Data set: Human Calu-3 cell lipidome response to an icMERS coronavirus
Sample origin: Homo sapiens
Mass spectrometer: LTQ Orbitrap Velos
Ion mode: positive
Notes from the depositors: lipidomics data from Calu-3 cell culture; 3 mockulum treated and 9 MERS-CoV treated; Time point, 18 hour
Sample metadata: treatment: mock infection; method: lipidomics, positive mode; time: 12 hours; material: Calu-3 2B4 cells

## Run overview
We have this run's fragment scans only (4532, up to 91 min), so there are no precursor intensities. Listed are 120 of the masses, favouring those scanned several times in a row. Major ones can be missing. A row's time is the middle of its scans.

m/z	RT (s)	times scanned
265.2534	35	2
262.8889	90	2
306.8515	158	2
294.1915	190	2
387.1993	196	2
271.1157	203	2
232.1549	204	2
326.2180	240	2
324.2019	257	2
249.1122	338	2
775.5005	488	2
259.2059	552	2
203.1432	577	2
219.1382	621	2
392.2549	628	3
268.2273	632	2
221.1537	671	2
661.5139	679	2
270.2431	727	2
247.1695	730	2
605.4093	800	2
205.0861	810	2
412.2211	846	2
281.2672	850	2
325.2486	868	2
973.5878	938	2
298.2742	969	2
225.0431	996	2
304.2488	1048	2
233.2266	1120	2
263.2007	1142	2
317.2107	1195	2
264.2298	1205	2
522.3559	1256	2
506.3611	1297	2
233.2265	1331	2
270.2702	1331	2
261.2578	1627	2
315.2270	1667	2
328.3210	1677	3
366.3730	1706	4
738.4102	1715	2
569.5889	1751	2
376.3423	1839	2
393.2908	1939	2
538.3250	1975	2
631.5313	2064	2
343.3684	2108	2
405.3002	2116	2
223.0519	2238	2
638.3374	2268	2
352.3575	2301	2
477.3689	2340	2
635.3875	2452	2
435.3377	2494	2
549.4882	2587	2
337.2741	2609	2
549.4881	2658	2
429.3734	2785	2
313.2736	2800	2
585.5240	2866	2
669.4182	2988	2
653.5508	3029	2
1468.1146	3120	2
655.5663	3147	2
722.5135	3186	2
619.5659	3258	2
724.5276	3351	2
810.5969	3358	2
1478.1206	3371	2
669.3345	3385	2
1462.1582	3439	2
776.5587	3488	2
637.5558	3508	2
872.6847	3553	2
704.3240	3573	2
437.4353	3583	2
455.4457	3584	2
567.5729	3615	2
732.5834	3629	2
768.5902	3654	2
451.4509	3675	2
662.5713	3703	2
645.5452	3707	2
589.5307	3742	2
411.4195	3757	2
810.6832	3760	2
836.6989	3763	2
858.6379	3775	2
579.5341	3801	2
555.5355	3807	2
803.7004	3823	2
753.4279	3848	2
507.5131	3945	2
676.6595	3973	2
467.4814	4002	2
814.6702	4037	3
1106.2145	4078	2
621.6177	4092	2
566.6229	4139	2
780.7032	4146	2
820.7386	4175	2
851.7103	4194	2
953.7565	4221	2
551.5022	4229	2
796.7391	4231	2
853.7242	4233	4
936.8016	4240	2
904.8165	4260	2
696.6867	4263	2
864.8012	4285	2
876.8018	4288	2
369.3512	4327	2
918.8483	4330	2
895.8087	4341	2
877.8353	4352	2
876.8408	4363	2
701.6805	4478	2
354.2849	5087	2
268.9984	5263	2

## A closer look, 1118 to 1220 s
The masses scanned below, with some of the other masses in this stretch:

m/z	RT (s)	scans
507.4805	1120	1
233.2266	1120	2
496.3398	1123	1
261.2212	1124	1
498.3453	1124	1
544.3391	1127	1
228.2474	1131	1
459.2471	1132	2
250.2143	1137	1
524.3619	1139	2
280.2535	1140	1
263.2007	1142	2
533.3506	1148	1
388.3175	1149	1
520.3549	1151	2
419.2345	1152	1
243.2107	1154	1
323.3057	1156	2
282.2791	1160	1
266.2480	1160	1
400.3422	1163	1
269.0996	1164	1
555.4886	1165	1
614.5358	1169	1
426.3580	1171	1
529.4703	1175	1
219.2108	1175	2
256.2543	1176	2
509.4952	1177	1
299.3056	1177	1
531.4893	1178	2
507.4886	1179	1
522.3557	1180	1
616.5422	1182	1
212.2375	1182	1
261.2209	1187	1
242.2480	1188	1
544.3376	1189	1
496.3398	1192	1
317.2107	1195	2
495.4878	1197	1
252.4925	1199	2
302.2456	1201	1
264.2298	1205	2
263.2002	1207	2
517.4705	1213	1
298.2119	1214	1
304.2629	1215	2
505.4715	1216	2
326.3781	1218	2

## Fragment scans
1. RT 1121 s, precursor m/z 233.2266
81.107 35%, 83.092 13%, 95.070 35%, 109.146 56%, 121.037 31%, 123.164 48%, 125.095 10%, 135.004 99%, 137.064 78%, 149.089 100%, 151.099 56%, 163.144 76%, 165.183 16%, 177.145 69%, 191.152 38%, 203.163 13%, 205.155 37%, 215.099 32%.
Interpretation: Ion formula C17H29+; adduct and structure open. A better scan would help confirm this. Much of the strong signal is not assigned to this ion.

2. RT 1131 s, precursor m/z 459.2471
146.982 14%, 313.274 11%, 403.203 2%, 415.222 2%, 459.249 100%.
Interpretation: Tentatively C=COP(=O)(O)OCC(O)COC(=O)CCCCCCCCCCCCCCC or a related isomer (C21H41O7P, [M+Na]+). Estimated probability 0.51. Class: Glycerophospholipids.
Ranked candidates for C21H41O7P [M+Na]+:
  C=COP(=O)(O)OCC(O)COC(=O)CCCCCCCCCCCCCCC, p=0.25
  CCCCCCCCCCCCCCCC(=O)OCC(O)COP1(=O)OCCO1 (in silico), p=0.10
  not listed, p=0.65
Fragment ions:
  459.249 C21H41NaO7P+ precursor
  415.222 C19H37NaO6P+ (loss of C2H4O)
  313.274 C19H37O3+
  146.982 C2H5NaO4P+

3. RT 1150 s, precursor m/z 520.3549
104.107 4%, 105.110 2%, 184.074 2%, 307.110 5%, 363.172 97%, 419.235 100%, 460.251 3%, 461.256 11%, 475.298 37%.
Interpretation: Tentatively bis(2,4-ditert-butylphenyl) ethyl phosphate, CCOP(=O)(Oc1ccc(C(C)(C)C)cc1C(C)(C)C)Oc1ccc(C(C)(C)C)cc1C(C)(C)C (C30H47O4P, [M+NH4]+). Estimated probability 0.63.
Ranked candidates for C30H47O4P [M+NH4]+:
  bis(2,4-ditert-butylphenyl) ethyl phosphate, CCOP(=O)(Oc1ccc(C(C)(C)C)cc1C(C)(C)C)Oc1ccc(C(C)(C)C)cc1C(C)(C)C, p=0.63
  not listed, p=0.37
Fragment ions:
  475.298 C28H44O4P+ (loss of C2H7N)
  419.235 C24H36O4P+
  363.172 C20H28O4P+
  307.110 C16H20O4P+

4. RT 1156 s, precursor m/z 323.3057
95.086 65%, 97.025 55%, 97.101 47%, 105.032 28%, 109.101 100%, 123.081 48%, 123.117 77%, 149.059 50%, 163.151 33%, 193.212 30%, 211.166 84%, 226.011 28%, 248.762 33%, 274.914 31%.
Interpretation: Best ion formula, uncertain: C20H39N2O+.

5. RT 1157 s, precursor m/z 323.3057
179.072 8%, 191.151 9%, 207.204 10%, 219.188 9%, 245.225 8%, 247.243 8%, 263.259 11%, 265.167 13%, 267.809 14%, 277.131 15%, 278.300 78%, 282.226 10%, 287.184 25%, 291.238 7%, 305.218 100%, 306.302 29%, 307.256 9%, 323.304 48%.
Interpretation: Best ion formula, uncertain: C20H39N2O+. A better scan would help confirm this. Much of the strong signal is not assigned to this ion.

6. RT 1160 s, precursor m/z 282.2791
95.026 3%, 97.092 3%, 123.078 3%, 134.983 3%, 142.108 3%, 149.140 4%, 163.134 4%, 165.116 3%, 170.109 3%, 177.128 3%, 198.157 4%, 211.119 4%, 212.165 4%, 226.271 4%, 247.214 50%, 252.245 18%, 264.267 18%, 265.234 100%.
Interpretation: Best ion formula, uncertain: C18H36NO+. Much of the strong signal is not assigned to this ion.

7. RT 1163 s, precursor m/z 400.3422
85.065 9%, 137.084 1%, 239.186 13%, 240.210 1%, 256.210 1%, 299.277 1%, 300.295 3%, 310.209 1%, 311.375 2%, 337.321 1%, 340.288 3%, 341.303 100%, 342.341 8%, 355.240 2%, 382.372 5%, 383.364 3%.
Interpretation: Best ion formula, uncertain: C23H46NO4+. A better scan would help confirm this.

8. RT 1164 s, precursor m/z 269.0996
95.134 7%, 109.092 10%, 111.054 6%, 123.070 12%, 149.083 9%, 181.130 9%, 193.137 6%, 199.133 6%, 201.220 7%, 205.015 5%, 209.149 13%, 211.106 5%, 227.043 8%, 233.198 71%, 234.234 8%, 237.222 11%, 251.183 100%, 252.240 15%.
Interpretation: Best ion formula, uncertain: C17H17OS+. A better scan would help confirm this. Much of the strong signal is not assigned to this ion.

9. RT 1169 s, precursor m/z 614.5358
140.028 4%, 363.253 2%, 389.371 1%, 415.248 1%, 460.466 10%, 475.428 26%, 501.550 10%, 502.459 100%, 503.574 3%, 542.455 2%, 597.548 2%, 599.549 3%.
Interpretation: Best ion formula, uncertain: C36H72NO6+. A better scan would help confirm this. Estimated probability 0.69.

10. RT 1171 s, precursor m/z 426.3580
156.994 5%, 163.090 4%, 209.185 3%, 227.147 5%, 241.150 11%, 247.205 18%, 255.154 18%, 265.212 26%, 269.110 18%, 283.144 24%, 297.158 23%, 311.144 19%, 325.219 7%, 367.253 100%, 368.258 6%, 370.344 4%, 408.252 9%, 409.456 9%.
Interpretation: Best ion formula, uncertain: C25H48NO4+. A better scan would help confirm this.

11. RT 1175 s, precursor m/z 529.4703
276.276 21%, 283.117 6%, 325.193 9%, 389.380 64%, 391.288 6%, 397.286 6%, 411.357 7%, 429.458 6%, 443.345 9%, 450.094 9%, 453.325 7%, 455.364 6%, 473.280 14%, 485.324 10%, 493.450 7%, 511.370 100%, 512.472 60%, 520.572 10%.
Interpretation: Best ion formula, uncertain: C32H62N2NaO2+. This ion alone may not settle the call.

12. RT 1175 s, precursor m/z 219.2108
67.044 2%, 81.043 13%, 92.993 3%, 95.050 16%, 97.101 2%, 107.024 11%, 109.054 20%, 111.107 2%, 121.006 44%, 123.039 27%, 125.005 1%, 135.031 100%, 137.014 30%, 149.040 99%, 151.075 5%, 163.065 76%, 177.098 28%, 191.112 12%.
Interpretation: Ion formula C16H27+; adduct and structure open. A better scan would help confirm this. Much of the strong signal is not assigned to this ion.

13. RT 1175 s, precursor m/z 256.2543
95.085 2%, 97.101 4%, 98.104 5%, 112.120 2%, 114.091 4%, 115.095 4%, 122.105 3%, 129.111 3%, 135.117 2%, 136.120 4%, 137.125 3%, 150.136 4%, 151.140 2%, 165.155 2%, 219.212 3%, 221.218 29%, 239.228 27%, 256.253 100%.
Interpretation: Losses from the precursor: NH3 to 239.228, H2O + NH3 to 221.218.

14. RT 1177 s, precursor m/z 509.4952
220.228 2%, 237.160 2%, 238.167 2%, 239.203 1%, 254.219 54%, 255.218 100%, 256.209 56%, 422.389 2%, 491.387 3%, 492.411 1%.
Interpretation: Best ion formula, uncertain: C32H63N2O2+. The selected precursor is its M+2 isotope peak.

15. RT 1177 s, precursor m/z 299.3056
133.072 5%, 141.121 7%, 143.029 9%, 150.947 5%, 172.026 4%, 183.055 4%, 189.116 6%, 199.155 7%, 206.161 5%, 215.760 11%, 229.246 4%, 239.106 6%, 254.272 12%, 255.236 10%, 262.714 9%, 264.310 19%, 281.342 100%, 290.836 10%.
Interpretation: Best ion formula, uncertain: C18H39N2O+. A better scan would help confirm this. Much of the strong signal is not assigned to this ion.

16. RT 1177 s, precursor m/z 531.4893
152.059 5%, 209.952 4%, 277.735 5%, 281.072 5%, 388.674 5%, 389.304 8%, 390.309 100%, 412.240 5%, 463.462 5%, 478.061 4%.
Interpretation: Best ion formula, uncertain: C34H63N2O2+. A better scan would help confirm this. Much of the strong signal is not assigned to this ion.

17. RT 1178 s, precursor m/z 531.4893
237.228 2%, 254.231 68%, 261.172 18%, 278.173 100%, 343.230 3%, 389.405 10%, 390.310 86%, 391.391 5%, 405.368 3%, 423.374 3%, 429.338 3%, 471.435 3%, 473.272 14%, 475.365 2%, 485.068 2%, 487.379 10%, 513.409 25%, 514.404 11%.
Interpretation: Best ion formula, uncertain: C34H63N2O2+. A better scan would help confirm this. Much of the strong signal is not assigned to this ion.

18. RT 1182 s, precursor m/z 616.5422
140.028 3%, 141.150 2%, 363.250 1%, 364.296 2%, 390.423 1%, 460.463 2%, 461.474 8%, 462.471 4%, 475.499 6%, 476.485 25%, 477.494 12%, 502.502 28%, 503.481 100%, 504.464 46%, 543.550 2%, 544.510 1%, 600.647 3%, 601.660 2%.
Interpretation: Best ion formula, uncertain: C36H72NO6+. The selected precursor is its M+2 isotope peak.

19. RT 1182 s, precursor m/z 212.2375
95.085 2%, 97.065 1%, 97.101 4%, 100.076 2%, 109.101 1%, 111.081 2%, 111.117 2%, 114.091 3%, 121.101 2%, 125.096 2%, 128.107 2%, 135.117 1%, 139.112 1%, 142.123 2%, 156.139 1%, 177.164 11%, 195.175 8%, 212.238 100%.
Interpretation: By mass alone: 111.117 C8H15+, 97.101 C7H13+.

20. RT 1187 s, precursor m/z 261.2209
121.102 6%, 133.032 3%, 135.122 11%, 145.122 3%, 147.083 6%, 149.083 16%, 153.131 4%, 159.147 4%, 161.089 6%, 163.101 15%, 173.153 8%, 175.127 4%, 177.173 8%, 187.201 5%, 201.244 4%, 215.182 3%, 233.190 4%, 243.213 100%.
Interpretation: Ion formula C18H29O+; adduct and structure open. A better scan would help confirm this.

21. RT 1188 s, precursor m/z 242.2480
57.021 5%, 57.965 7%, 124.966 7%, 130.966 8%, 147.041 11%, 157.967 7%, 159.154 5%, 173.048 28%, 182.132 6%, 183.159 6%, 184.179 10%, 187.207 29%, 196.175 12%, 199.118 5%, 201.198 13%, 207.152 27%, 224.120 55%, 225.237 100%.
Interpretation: Best ion formula, uncertain: C15H32NO+.

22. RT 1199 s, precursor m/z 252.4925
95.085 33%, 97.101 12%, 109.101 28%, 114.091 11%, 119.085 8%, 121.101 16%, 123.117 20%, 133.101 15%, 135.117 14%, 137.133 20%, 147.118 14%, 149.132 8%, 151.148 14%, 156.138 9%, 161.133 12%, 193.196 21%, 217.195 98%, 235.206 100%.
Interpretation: Unassigned.

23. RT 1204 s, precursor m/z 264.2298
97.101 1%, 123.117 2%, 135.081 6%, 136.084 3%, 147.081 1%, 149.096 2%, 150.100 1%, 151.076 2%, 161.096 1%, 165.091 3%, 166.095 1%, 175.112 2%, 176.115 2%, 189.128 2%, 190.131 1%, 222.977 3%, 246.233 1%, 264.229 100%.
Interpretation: Best ion formula, uncertain: C15H31NNaO+. This ion alone may not settle the call.

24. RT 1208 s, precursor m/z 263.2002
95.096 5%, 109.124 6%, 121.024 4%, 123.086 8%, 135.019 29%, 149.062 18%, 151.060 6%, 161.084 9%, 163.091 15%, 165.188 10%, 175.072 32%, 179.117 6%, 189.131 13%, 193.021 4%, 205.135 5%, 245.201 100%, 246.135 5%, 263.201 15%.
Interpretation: Ion formula C17H27O2+; adduct and structure open. A better scan would help confirm this. Much of the strong signal is not assigned to this ion.

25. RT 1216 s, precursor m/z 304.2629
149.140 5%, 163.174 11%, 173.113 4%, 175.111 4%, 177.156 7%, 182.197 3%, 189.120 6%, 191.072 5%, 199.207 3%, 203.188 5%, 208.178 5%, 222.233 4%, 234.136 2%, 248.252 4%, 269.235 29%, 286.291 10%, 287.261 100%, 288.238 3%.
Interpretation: Best ion formula, uncertain: C20H34NO+. Estimated probability 0.55.
Fragment ions:
  287.261 C20H33N+•

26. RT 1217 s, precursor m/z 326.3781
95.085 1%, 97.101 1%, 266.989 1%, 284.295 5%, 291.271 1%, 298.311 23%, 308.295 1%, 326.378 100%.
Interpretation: Best ion formula, uncertain: C22H48N+. A better scan would help confirm this.

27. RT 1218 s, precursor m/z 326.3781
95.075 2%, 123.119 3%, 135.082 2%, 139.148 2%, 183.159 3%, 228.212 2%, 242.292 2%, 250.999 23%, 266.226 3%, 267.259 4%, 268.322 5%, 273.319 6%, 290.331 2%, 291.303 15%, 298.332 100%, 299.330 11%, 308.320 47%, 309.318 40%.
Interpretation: Best ion formula, uncertain: C22H48N+. Much of the strong signal is not assigned to this ion.

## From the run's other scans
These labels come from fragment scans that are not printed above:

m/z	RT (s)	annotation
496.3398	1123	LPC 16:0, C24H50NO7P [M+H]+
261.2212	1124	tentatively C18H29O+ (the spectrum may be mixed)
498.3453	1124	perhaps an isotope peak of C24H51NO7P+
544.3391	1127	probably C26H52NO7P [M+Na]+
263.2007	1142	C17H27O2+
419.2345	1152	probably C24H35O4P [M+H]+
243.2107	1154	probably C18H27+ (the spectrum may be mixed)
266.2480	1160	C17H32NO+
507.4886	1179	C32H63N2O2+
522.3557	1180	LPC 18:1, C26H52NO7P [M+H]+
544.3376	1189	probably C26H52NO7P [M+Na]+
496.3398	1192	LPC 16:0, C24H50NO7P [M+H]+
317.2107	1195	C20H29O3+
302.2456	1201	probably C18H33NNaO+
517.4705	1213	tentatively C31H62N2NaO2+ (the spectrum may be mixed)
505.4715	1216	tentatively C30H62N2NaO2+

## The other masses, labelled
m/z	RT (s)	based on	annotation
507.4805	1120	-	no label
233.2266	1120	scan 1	probably C17H29+ (the spectrum may be mixed)
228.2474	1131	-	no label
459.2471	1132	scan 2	tentatively C=COP(=O)(O)OCC(O)COC(=O)CCCCCCCCCCCCCCC or an isomer, C21H41O7P [M+Na]+
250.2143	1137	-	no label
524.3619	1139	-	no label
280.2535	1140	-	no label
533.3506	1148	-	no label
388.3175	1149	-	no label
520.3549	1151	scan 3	tentatively bis(2,4-ditert-butylphenyl) ethyl phosphate, C30H47O4P [M+NH4]+, usually a lab contaminant
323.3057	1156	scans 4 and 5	tentatively C20H39N2O+
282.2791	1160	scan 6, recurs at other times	tentatively C18H36NO+ (the spectrum may be mixed) (perhaps background, or a peak's tail)
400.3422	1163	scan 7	tentatively C23H46NO4+
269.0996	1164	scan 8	tentatively C17H17OS+ (the spectrum may be mixed)
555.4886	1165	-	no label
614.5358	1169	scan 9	tentatively C36H72NO6+
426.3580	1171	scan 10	tentatively C25H48NO4+
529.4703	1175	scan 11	tentatively C32H62N2NaO2+
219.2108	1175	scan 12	probably C16H27+ (the spectrum may be mixed)
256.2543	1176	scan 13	no label
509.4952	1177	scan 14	perhaps an isotope peak of C32H63N2O2+
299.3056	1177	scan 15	tentatively C18H39N2O+ (the spectrum may be mixed)
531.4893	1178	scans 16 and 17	tentatively C34H63N2O2+ (the spectrum may be mixed)
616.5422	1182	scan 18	perhaps an isotope peak of C36H72NO6+
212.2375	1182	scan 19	no label
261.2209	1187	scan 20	probably C18H29O+
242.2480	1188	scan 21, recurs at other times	tentatively C15H32NO+ (perhaps background, or a peak's tail)
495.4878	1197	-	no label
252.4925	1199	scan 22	no label
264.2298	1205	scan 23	tentatively C15H31NNaO+
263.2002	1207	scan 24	probably C17H27O2+ (the spectrum may be mixed)
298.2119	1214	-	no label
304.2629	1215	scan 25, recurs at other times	tentatively C20H34NO+ (perhaps background, or a peak's tail)
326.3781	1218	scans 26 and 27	tentatively C22H48N+